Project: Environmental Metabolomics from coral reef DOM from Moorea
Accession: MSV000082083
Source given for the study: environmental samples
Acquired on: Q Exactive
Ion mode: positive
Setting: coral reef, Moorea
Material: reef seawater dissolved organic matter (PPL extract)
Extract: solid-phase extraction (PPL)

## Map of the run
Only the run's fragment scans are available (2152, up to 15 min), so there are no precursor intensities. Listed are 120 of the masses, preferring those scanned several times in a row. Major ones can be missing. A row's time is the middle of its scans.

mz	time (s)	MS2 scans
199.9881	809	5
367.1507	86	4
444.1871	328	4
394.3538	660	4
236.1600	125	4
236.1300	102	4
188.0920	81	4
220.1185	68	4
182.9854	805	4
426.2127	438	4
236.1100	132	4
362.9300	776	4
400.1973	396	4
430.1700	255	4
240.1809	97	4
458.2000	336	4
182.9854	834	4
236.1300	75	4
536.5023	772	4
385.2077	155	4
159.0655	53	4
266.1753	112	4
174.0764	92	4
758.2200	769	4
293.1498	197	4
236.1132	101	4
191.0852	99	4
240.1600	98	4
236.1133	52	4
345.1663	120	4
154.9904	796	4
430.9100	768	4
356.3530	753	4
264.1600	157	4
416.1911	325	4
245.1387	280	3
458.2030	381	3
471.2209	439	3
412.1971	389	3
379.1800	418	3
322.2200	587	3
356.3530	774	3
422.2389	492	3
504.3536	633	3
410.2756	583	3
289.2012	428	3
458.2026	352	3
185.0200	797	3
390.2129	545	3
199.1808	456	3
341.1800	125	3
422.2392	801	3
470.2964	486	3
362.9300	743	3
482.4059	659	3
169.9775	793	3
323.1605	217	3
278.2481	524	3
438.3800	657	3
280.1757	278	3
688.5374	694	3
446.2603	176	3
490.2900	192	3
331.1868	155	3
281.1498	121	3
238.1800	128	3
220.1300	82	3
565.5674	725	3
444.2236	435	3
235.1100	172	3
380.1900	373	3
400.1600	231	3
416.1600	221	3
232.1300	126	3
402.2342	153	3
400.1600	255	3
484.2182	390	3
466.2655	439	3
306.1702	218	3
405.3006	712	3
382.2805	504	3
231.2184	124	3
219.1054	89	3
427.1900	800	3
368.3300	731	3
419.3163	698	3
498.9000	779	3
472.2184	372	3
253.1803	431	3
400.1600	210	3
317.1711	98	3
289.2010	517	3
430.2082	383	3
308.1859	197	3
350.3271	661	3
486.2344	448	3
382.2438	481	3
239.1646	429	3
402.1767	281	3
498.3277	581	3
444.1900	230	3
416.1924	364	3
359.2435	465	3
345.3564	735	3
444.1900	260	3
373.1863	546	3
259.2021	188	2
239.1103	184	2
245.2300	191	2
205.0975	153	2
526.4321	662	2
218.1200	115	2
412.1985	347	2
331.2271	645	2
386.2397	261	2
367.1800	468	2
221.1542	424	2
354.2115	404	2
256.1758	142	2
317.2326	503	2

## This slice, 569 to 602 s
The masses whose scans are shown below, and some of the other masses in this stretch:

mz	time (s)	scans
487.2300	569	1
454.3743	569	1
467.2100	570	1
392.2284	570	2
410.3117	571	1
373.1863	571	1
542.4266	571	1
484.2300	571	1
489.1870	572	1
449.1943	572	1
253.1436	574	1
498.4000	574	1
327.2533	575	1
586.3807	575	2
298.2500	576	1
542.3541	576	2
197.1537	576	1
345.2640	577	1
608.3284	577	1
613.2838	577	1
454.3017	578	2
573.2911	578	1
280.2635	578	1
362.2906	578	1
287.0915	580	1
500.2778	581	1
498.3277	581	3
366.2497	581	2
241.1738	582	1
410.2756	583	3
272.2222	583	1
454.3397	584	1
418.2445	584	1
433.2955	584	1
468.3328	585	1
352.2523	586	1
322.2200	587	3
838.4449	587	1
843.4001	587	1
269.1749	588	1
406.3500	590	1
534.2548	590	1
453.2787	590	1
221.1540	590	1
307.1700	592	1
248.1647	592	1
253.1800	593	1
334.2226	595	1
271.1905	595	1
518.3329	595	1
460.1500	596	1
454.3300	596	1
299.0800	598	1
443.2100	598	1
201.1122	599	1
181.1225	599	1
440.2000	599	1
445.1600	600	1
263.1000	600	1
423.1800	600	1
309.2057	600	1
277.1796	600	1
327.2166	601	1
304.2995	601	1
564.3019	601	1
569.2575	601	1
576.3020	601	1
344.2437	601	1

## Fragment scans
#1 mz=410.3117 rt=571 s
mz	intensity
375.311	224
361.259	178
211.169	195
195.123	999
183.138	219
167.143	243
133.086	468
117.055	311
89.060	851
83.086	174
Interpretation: C20H44NO7+; most likely C20H40O7 as [M+NH4]+. No structure assigned.
Peak formulas, by exact mass: m/z 83.086 C6H11+; m/z 89.060 C4H9O2+; m/z 117.055 C5H9O3+; m/z 133.086 C6H13O3+; m/z 167.143 C11H19O+; m/z 183.138 C11H19O2+; m/z 195.123 C8H19O5+; m/z 211.169 C13H23O2+; m/z 361.259 C19H37O6+

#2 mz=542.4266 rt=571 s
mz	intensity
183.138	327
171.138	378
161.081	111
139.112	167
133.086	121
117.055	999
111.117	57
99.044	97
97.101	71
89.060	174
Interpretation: C27H60NO9+; most likely C27H56O9 as [M+NH4]+. No structure assigned. A better scan would help confirm this.
Peak formulas, by exact mass: m/z 89.060 C4H9O2+; m/z 97.101 C7H13+; m/z 99.044 C5H7O2+; m/z 111.117 C8H15+; m/z 117.055 C5H9O3+; m/z 133.086 C6H13O3+; m/z 139.112 C9H15O+; m/z 161.081 C7H13O4+; m/z 171.138 C10H19O2+; m/z 183.138 C11H19O2+

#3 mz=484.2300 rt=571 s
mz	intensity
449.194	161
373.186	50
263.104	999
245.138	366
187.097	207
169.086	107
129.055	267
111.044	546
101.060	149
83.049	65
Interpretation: Losses from the precursor: H2O + NH3 to 449.194. By mass alone: 129.055 C6H9O3+, 111.044 C6H7O2+, 101.060 C5H9O2+, 83.049 C5H7O+.

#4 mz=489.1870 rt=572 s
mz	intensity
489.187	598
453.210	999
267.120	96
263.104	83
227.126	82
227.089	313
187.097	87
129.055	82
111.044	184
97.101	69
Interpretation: C21H35ClNaO9+; most likely C21H35ClO9 as [M+Na]+. No structure assigned.
Peak formulas, by exact mass: m/z 97.101 C7H13+; m/z 111.044 C6H7O2+; m/z 129.055 C6H9O3+; m/z 187.097 C9H15O4+; m/z 227.089 C9H16NaO5+; m/z 227.126 C10H20NaO4+; m/z 267.120 C12H20NaO5+; m/z 453.210 C21H34NaO9+ loss of HCl; m/z 489.187 C21H35ClNaO9+ (precursor)

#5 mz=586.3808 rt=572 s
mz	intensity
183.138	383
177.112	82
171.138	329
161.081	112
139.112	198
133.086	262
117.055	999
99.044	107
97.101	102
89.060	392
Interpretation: C27H56NO12+; most likely C27H52O12 as [M+NH4]+. No structure assigned.
Peak formulas, by exact mass: m/z 89.060 C4H9O2+; m/z 97.101 C7H13+; m/z 99.044 C5H7O2+; m/z 117.055 C5H9O3+; m/z 133.086 C6H13O3+; m/z 139.112 C9H15O+; m/z 161.081 C7H13O4+; m/z 171.138 C10H19O2+; m/z 177.112 C8H17O4+; m/z 183.138 C11H19O2+

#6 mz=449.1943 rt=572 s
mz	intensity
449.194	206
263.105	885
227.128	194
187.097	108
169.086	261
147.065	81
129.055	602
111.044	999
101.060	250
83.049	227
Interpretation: Appears at about the same time as scan 4, and the two masses fit one molecule, C21H35ClO9, as [M+Na]+ there and [M+H-H2O]+ here. Going by this scan only: C22H34KO7+; most likely C22H34O7 as [M+K]+. No structure assigned. A better scan would help confirm this.
Peak formulas, by exact mass: m/z 83.049 C5H7O+; m/z 101.060 C5H9O2+; m/z 111.044 C6H7O2+; m/z 129.055 C6H9O3+; m/z 147.065 C6H11O4+; m/z 169.086 C9H13O3+; m/z 187.097 C9H15O4+; m/z 227.128 C12H19O4+; m/z 263.105 C13H20KO3+; m/z 449.194 C22H34KO7+ (precursor)

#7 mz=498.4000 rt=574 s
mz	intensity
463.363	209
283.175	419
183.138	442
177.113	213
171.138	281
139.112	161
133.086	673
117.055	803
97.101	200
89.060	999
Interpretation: C25H56NO8+; most likely C25H52O8 as [M+NH4]+. No structure assigned. A better scan would help confirm this.
Peak formulas, by exact mass: m/z 89.060 C4H9O2+; m/z 97.101 C7H13+; m/z 117.055 C5H9O3+; m/z 133.086 C6H13O3+; m/z 139.112 C9H15O+; m/z 171.138 C10H19O2+; m/z 177.113 C8H17O4+; m/z 183.138 C11H19O2+; m/z 283.175 C12H27O7+; m/z 463.363 C25H51O7+ loss of H2O + NH3
Structure candidates for C25H52O8 [M+NH4]+, most likely first: CCCCCCCCCCCC(O)COCCOCCOCCOCCOCCOCCO (in silico): 0.07; CCCCCCCCCCCOCCOCCOCCOCCOCCOCCOCCO: 0.03; other: 0.90

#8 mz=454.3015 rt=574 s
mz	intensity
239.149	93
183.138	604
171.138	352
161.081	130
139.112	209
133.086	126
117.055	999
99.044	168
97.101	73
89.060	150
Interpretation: C21H44NO9+; most likely C21H40O9 as [M+NH4]+. No structure assigned.
Peak formulas, by exact mass: m/z 89.060 C4H9O2+; m/z 97.101 C7H13+; m/z 99.044 C5H7O2+; m/z 117.055 C5H9O3+; m/z 133.086 C6H13O3+; m/z 139.112 C9H15O+; m/z 161.081 C7H13O4+; m/z 171.138 C10H19O2+; m/z 183.138 C11H19O2+; m/z 239.149 C10H23O6+
Structure candidates for C21H40O9 [M+NH4]+, most likely first: COC(=O)CCCCCCCCOCCOCCOCCOCCOCC(=O)OC (in silico): 0.15; other: 0.85

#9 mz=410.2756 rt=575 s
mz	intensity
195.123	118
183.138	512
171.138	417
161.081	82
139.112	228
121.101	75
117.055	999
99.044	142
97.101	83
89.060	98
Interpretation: C19H40NO8+; most likely C19H36O8 as [M+NH4]+. No structure assigned.
Peak formulas, by exact mass: m/z 89.060 C4H9O2+; m/z 97.101 C7H13+; m/z 99.044 C5H7O2+; m/z 117.055 C5H9O3+; m/z 121.101 C9H13+; m/z 139.112 C9H15O+; m/z 161.081 C7H13O4+; m/z 171.138 C10H19O2+; m/z 183.138 C11H19O2+; m/z 195.123 C8H19O5+

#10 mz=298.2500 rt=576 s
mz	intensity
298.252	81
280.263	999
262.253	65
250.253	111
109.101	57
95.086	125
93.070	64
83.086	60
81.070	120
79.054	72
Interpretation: By mass alone: 109.101 C8H13+, 95.086 C7H11+, 93.070 C7H9+, 83.086 C6H11+, 81.070 C6H9+, 79.054 C6H7+.

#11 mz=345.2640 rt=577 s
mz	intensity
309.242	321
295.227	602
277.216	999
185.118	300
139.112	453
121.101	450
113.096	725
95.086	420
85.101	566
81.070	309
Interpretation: A weak lead: FA 18:1;O3 methyl ester, C19H36O5, [M+H]+.
Peak formulas, by exact mass: m/z 81.070 C6H9+; m/z 85.101 C6H13+; m/z 95.086 C7H11+; m/z 113.096 C7H13O+; m/z 121.101 C9H13+; m/z 139.112 C9H15O+; m/z 185.118 C10H17O3+; m/z 277.216 C18H29O2+; m/z 295.227 C18H31O3+; m/z 309.242 C19H33O3+ loss of 2 H2O

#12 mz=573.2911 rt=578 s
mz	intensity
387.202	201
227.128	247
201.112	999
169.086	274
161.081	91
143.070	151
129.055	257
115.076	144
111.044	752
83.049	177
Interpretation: Tentative composition C28H45O12+. This ion alone may not settle the call.
Peak formulas, by exact mass: m/z 83.049 C5H7O+; m/z 111.044 C6H7O2+; m/z 115.076 C6H11O2+; m/z 129.055 C6H9O3+; m/z 143.070 C7H11O3+; m/z 161.081 C7H13O4+; m/z 169.086 C9H13O3+; m/z 201.112 C10H17O4+; m/z 227.128 C12H19O4+; m/z 387.202 C19H31O8+

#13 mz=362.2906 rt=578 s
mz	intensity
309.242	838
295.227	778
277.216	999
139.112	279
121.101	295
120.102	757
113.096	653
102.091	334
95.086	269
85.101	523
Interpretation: Appears at about the same time as scan 11, and the two masses fit one molecule, C19H36O5, as [M+H]+ there and [M+NH4]+ here. That would make the ion C19H40NO5+.
Peak formulas, by exact mass: m/z 85.101 C6H13+; m/z 95.086 C7H11+; m/z 113.096 C7H13O+; m/z 121.101 C9H13+; m/z 139.112 C9H15O+; m/z 277.216 C18H29O2+; m/z 295.227 C18H31O3+; m/z 309.242 C19H33O3+ loss of 2 H2O + NH3

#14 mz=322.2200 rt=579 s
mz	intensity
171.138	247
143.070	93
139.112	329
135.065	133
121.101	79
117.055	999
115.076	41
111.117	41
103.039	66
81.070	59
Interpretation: By mass alone: 139.112 C9H15O+, 121.101 C9H13+, 117.055 C5H9O3+, 103.039 C4H7O3+, 81.070 C6H9+.

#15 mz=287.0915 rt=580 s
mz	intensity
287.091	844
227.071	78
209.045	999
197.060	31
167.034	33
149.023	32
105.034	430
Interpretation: Tentatively methyl 2-(4-benzoyl-3-hydroxyphenoxy)acetate, COC(=O)COc1ccc(C(=O)c2ccccc2)c(O)c1 (C16H14O5, [M+H]+). Likely class: Benzene and substituted derivatives.
Peak formulas, by exact mass: m/z 105.034 C7H5O+; m/z 209.045 C10H9O5+ loss of C6H6; m/z 227.071 C14H11O3+ loss of C2H4O2; m/z 287.091 C16H15O5+ (precursor)
Structure candidates for C16H14O5 [M+H]+, most likely first: methyl 2-(4-benzoyl-3-hydroxyphenoxy)acetate, COC(=O)COc1ccc(C(=O)c2ccccc2)c(O)c1: 0.63; other: 0.37

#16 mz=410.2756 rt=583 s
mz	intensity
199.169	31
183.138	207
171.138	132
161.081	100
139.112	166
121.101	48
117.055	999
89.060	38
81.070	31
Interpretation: C19H40NO8+; most likely C19H36O8 as [M+NH4]+. No structure assigned.
Peak formulas, by exact mass: m/z 117.055 C5H9O3+; m/z 121.101 C9H13+; m/z 139.112 C9H15O+; m/z 161.081 C7H13O4+; m/z 171.138 C10H19O2+; m/z 183.138 C11H19O2+

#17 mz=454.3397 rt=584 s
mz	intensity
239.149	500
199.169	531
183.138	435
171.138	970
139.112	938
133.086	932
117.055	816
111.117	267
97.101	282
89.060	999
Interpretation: By mass alone: 171.138 C10H19O2+, 139.112 C9H15O+, 133.086 C6H13O3+, 117.055 C5H9O3+, 111.117 C8H15+, 97.101 C7H13+, 89.060 C4H9O2+. Possible markers: 133.086 (polyethylene glycol unit), 89.060 (polyethylene glycol unit).

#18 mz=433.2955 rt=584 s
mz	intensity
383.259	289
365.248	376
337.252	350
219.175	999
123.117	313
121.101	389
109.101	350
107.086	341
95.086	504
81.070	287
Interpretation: The ion is C26H41O5+.
Peak formulas, by exact mass: m/z 81.070 C6H9+; m/z 95.086 C7H11+; m/z 107.086 C8H11+; m/z 109.101 C8H13+; m/z 121.101 C9H13+; m/z 123.117 C9H15+; m/z 219.175 C15H23O+; m/z 337.252 C24H33O+; m/z 365.248 C25H33O2+; m/z 383.259 C25H35O3+

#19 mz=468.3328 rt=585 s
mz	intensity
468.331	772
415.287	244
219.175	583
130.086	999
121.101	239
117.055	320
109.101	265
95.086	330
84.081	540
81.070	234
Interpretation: Tentative composition C26H46NO6+.
Peak formulas, by exact mass: m/z 81.070 C6H9+; m/z 84.081 C5H10N+; m/z 95.086 C7H11+; m/z 109.101 C8H13+; m/z 117.055 C5H9O3+; m/z 121.101 C9H13+; m/z 130.086 C6H12NO2+; m/z 219.175 C15H23O+; m/z 468.331 C26H46NO6+ (precursor)

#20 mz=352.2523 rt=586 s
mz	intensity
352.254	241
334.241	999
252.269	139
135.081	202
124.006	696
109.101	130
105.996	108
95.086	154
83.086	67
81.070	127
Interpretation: C17H38NO4S+; most likely C17H37NO4S as [M+H]+. No structure assigned. Likely class: Organic sulfonic acids and derivatives.
Peak formulas, by exact mass: m/z 81.070 C6H9+; m/z 83.086 C6H11+; m/z 95.086 C7H11+; m/z 105.996 C2H4NO2S+; m/z 109.101 C8H13+; m/z 124.006 C2H6NO3S+; m/z 135.081 C9H11O+; m/z 252.269 C17H34N+; m/z 334.241 C17H36NO3S+ loss of H2O; m/z 352.254 C17H38NO4S+ (precursor)

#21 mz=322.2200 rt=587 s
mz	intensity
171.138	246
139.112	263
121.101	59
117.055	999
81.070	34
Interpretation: By mass alone: 139.112 C9H15O+, 121.101 C9H13+, 117.055 C5H9O3+.

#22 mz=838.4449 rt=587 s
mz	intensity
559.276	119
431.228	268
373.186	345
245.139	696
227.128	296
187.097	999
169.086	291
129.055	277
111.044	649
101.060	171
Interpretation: C39H68NO18+; most likely C39H64O18 as [M+NH4]+. No structure assigned.
Peak formulas, by exact mass: m/z 101.060 C5H9O2+; m/z 111.044 C6H7O2+; m/z 129.055 C6H9O3+; m/z 169.086 C9H13O3+; m/z 187.097 C9H15O4+; m/z 227.128 C12H19O4+; m/z 245.139 C12H21O5+; m/z 373.186 C18H29O8+; m/z 431.228 C21H35O9+; m/z 559.276 C27H43O12+

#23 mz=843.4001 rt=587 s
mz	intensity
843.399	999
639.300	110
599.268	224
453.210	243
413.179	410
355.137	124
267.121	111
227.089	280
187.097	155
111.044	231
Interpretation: Comes out with scan 22, and together they fit one molecule, C39H64O18, as [M+NH4]+ there and [M+Na]+ here. So this ion is probably C39H64NaO18+.
Peak formulas, by exact mass: m/z 111.044 C6H7O2+; m/z 187.097 C9H15O4+; m/z 227.089 C9H16NaO5+; m/z 267.121 C12H20NaO5+; m/z 355.137 C15H24NaO8+; m/z 413.179 C18H30NaO9+; m/z 453.210 C21H34NaO9+; m/z 599.268 C27H44NaO13+; m/z 843.399 C39H64NaO18+ (precursor)

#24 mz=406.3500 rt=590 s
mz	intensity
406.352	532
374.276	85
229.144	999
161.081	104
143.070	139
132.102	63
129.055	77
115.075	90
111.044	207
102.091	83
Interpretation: By mass alone: 161.081 C7H13O4+, 143.070 C7H11O3+, 132.102 C6H14NO2+, 129.055 C6H9O3+, 115.075 C6H11O2+, 111.044 C6H7O2+, 102.091 C5H12NO+.

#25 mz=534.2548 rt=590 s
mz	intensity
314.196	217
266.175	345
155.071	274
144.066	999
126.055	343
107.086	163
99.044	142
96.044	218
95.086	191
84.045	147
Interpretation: Tentative composition C24H40NO12+.
Peak formulas, by exact mass: m/z 84.045 C4H6NO+; m/z 95.086 C7H11+; m/z 96.044 C5H6NO+; m/z 99.044 C5H7O2+; m/z 107.086 C8H11+; m/z 126.055 C6H8NO2+; m/z 144.066 C6H10NO3+; m/z 155.071 C8H11O3+; m/z 266.175 C15H24NO3+; m/z 314.196 C16H28NO5+

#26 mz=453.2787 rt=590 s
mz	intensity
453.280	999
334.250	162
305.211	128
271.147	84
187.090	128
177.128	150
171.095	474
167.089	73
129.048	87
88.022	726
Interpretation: Formula candidates: C24H41N2O4S+, score 0.87. The first would be C24H40N2O4S as [M+H]+. Assuming C24H41N2O4S+: assigned ions: 305.211 C19H29O3+, 271.147 C13H23N2O2S+, 187.090 C8H15N2OS+, 177.128 C12H17O+, 171.095 C8H15N2S+, 167.089 C10H15S+, 129.048 C5H9N2S+, 88.022 C3H6NS+.

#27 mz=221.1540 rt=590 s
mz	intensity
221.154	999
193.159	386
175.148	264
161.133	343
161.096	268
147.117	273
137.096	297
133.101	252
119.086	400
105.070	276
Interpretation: The ion is C14H21O2+.
Peak formulas, by exact mass: m/z 105.070 C8H9+; m/z 119.086 C9H11+; m/z 133.101 C10H13+ loss of C4H8O2; m/z 137.096 C9H13O+ loss of C5H8O; m/z 147.117 C11H15+ loss of C3H6O2; m/z 161.096 C11H13O+ loss of C3H8O; m/z 161.133 C12H17+ loss of C2H4O2; m/z 175.148 C13H19+ loss of CH2O2; m/z 193.159 C13H21O+ loss of CO; m/z 221.154 C14H21O2+ (precursor)

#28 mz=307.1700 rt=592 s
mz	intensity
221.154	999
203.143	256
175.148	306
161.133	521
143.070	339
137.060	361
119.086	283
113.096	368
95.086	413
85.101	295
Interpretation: Formula candidates: C21H23O2+, score 0.85. Assuming C21H23O2+: fragments: 203.143 C14H19O+, 175.148 C13H19+, 161.133 C12H17+, 137.060 C8H9O2+, 119.086 C9H11+, 113.096 C7H13O+, 95.086 C7H11+, 85.101 C6H13+.

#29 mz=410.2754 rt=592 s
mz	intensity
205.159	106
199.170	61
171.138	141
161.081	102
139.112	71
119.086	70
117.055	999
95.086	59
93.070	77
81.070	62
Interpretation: Tentative composition C19H40NO8+. A better scan would help confirm this.
Peak formulas, by exact mass: m/z 81.070 C6H9+; m/z 93.070 C7H9+; m/z 95.086 C7H11+; m/z 117.055 C5H9O3+; m/z 119.086 C9H11+; m/z 139.112 C9H15O+; m/z 161.081 C7H13O4+; m/z 171.138 C10H19O2+; m/z 199.170 C12H23O2+; m/z 205.159 C14H21O+

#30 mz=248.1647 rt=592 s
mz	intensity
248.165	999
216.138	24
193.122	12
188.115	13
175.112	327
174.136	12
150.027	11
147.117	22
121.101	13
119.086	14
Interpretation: The ion is C15H22NO2+.
Peak formulas, by exact mass: m/z 119.086 C9H11+; m/z 121.101 C9H13+; m/z 147.117 C11H15+; m/z 175.112 C12H15O+ loss of C3H7NO; m/z 216.138 C14H18NO+ loss of CH4O; m/z 248.165 C15H22NO2+ (precursor)

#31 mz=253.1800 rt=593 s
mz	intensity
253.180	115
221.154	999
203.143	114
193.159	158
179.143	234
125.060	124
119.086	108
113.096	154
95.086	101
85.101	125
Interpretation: C15H25O3+; most likely C15H24O3 as [M+H]+. No structure assigned. Likely class: Fatty Acyls.
Peak formulas, by exact mass: m/z 85.101 C6H13+; m/z 95.086 C7H11+; m/z 113.096 C7H13O+; m/z 119.086 C9H11+; m/z 125.060 C7H9O2+; m/z 179.143 C12H19O+ loss of C3H6O2; m/z 193.159 C13H21O+ loss of C2H4O2; m/z 203.143 C14H19O+; m/z 221.154 C14H21O2+ loss of CH4O; m/z 253.180 C15H25O3+ (precursor)

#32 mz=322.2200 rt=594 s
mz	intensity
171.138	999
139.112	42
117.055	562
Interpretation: By mass alone: 117.055 C5H9O3+.

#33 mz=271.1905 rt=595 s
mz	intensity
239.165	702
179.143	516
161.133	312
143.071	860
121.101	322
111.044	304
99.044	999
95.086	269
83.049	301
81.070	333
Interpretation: C15H27O4+; most likely C15H26O4 as [M+H]+. No structure assigned.
Peak formulas, by exact mass: m/z 81.070 C6H9+; m/z 83.049 C5H7O+; m/z 95.086 C7H11+; m/z 99.044 C5H7O2+; m/z 111.044 C6H7O2+; m/z 121.101 C9H13+; m/z 143.071 C7H11O3+; m/z 161.133 C12H17+; m/z 179.143 C12H19O+ loss of C3H8O3; m/z 239.165 C14H23O3+ loss of CH4O

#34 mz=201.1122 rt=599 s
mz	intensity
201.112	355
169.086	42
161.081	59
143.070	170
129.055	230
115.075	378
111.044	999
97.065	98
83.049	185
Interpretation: The ion is C10H17O4+.
Peak formulas, by exact mass: m/z 83.049 C5H7O+; m/z 97.065 C6H9O+; m/z 111.044 C6H7O2+ loss of C4H10O2; m/z 115.075 C6H11O2+ loss of C4H6O2; m/z 129.055 C6H9O3+ loss of C4H8O; m/z 143.070 C7H11O3+ loss of C3H6O; m/z 161.081 C7H13O4+ loss of C3H4; m/z 169.086 C9H13O3+ loss of CH4O; m/z 201.112 C10H17O4+ (precursor)

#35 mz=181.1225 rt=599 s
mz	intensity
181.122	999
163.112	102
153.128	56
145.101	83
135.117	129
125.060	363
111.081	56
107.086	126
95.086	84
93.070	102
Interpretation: C11H17O2+; most likely C11H16O2 as [M+H]+. No structure assigned.
Peak formulas, by exact mass: m/z 93.070 C7H9+ loss of C4H8O2; m/z 95.086 C7H11+ loss of C4H6O2; m/z 107.086 C8H11+ loss of C3H6O2; m/z 111.081 C7H11O+ loss of C4H6O; m/z 125.060 C7H9O2+ loss of C4H8; m/z 135.117 C10H15+ loss of CH2O2; m/z 145.101 C11H13+ loss of 2 H2O; m/z 153.128 C10H17O+ loss of CO; m/z 163.112 C11H15O+ loss of H2O; m/z 181.122 C11H17O2+ (precursor)

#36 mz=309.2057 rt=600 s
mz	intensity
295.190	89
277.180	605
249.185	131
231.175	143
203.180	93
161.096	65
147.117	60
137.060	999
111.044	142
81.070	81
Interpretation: C18H29O4+; most likely C18H28O4 as [M+H]+. No structure assigned.
Peak formulas, by exact mass: m/z 81.070 C6H9+; m/z 111.044 C6H7O2+; m/z 137.060 C8H9O2+; m/z 147.117 C11H15+; m/z 161.096 C11H13O+; m/z 203.180 C15H23+; m/z 231.175 C16H23O+ loss of C2H6O3; m/z 249.185 C16H25O2+ loss of C2H4O2; m/z 277.180 C17H25O3+ loss of CH4O; m/z 295.190 C17H27O4+ loss of CH2

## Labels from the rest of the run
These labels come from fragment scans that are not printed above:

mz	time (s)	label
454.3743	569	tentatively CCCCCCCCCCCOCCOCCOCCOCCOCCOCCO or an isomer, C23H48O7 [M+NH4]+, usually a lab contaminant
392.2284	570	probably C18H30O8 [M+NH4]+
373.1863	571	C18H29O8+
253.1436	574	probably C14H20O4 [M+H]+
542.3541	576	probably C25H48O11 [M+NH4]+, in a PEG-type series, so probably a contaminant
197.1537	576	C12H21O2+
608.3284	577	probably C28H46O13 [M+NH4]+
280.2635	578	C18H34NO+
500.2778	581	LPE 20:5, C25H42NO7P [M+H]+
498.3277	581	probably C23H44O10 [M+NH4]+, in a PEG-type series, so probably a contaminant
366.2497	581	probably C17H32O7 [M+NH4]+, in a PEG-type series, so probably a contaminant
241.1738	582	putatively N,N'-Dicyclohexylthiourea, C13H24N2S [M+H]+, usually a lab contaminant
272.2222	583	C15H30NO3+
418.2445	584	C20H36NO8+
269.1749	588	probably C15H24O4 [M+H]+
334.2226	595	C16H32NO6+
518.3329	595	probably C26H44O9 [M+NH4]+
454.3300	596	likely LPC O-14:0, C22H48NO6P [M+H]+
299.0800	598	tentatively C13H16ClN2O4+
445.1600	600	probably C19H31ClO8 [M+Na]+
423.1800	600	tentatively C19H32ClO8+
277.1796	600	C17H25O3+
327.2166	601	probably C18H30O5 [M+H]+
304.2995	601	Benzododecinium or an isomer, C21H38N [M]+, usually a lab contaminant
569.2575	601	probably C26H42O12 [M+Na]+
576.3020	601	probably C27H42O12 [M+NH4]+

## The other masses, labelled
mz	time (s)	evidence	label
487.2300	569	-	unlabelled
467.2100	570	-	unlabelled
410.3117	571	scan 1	probably C20H40O7 [M+NH4]+
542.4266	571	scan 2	probably C27H56O9 [M+NH4]+
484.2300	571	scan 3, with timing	probably [M+NH4]+ of the molecule that gives 489.1870 (C21H35ClO9)
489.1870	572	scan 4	probably C21H35ClO9 [M+Na]+
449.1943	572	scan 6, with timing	probably C22H34O7 [M+K]+, though it may just be [M+H-H2O]+ of the molecule that gives 489.1870 (C21H35ClO9)
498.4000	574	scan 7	probably C25H52O8 [M+NH4]+
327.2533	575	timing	probably [M+H-H2O]+ of the molecule that gives 345.2640 (tentatively FA 18:1;O3 methyl ester)
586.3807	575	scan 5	probably C27H52O12 [M+NH4]+, in a PEG-type series, so probably a contaminant
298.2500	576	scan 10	unlabelled
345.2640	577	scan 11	tentatively FA 18:1;O3 methyl ester, C19H36O5 [M+H]+
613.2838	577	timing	probably [M+Na]+ of the molecule that gives 608.3284 (C28H46O13)
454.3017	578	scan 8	probably C21H40O9 [M+NH4]+, in a PEG-type series, so probably a contaminant
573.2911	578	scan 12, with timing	probably [M+H-H2O]+ of the molecule that gives 608.3284 (C28H46O13)
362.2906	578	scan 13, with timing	probably [M+NH4]+ of the molecule that gives 345.2640 (tentatively FA 18:1;O3 methyl ester)
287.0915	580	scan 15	tentatively methyl 2-(4-benzoyl-3-hydroxyphenoxy)acetate, C16H14O5 [M+H]+
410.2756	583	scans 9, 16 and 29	probably C19H36O8 [M+NH4]+, in a PEG-type series, so probably a contaminant
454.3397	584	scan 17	unlabelled
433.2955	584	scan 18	C26H41O5+
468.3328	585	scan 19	tentatively C26H46NO6+
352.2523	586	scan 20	probably C17H37NO4S [M+H]+
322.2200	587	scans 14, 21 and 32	unlabelled
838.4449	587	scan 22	probably C39H64O18 [M+NH4]+
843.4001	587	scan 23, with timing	probably [M+Na]+ of the molecule that gives 838.4449 (C39H64O18)
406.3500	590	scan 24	unlabelled
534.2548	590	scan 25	tentatively C24H40NO12+
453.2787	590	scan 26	unlabelled
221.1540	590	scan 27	C14H21O2+
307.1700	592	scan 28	unlabelled
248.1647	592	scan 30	C15H22NO2+
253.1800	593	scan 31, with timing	probably [M+H-H2O]+ of the molecule that gives 271.1905 (C15H26O4)
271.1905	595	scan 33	probably C15H26O4 [M+H]+
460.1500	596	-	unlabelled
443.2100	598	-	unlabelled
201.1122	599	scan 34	C10H17O4+
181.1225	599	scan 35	probably C11H16O2 [M+H]+
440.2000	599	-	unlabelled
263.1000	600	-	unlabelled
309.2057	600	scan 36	probably C18H28O4 [M+H]+
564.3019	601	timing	probably [M+NH4]+ of the molecule that gives 569.2575 (C26H42O12)
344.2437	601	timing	probably [M+NH4]+ of the molecule that gives 327.2166 (C18H30O5)

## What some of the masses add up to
- At 572 s, 2 masses probably come from one molecule, C21H35ClO9: 489.1870 [M+Na]+ and 484.2300 [M+NH4]+.
- At 577 s, 3 masses probably come from one molecule, tentatively FA 18:1;O3 methyl ester (C19H36O5): 345.2640 [M+H]+, 362.2906 [M+NH4]+ and 327.2533 [M+H-H2O]+.
- At 577 s, 3 masses probably come from one molecule, C28H46O13: 608.3284 [M+NH4]+, 613.2838 [M+Na]+ and 573.2911 [M+H-H2O]+.
- At 587 s, 2 masses probably come from one molecule, C39H64O18: 838.4449 [M+NH4]+ and 843.4001 [M+Na]+.
- At 595 s, 2 masses probably come from one molecule, C15H26O4: 271.1905 [M+H]+ and 253.1800 [M+H-H2O]+.
- At 601 s, 2 masses probably come from one molecule, C18H30O5: 327.2166 [M+H]+ and 344.2437 [M+NH4]+.
- At 601 s, 2 masses probably come from one molecule, C26H42O12: 569.2575 [M+Na]+ and 564.3019 [M+NH4]+.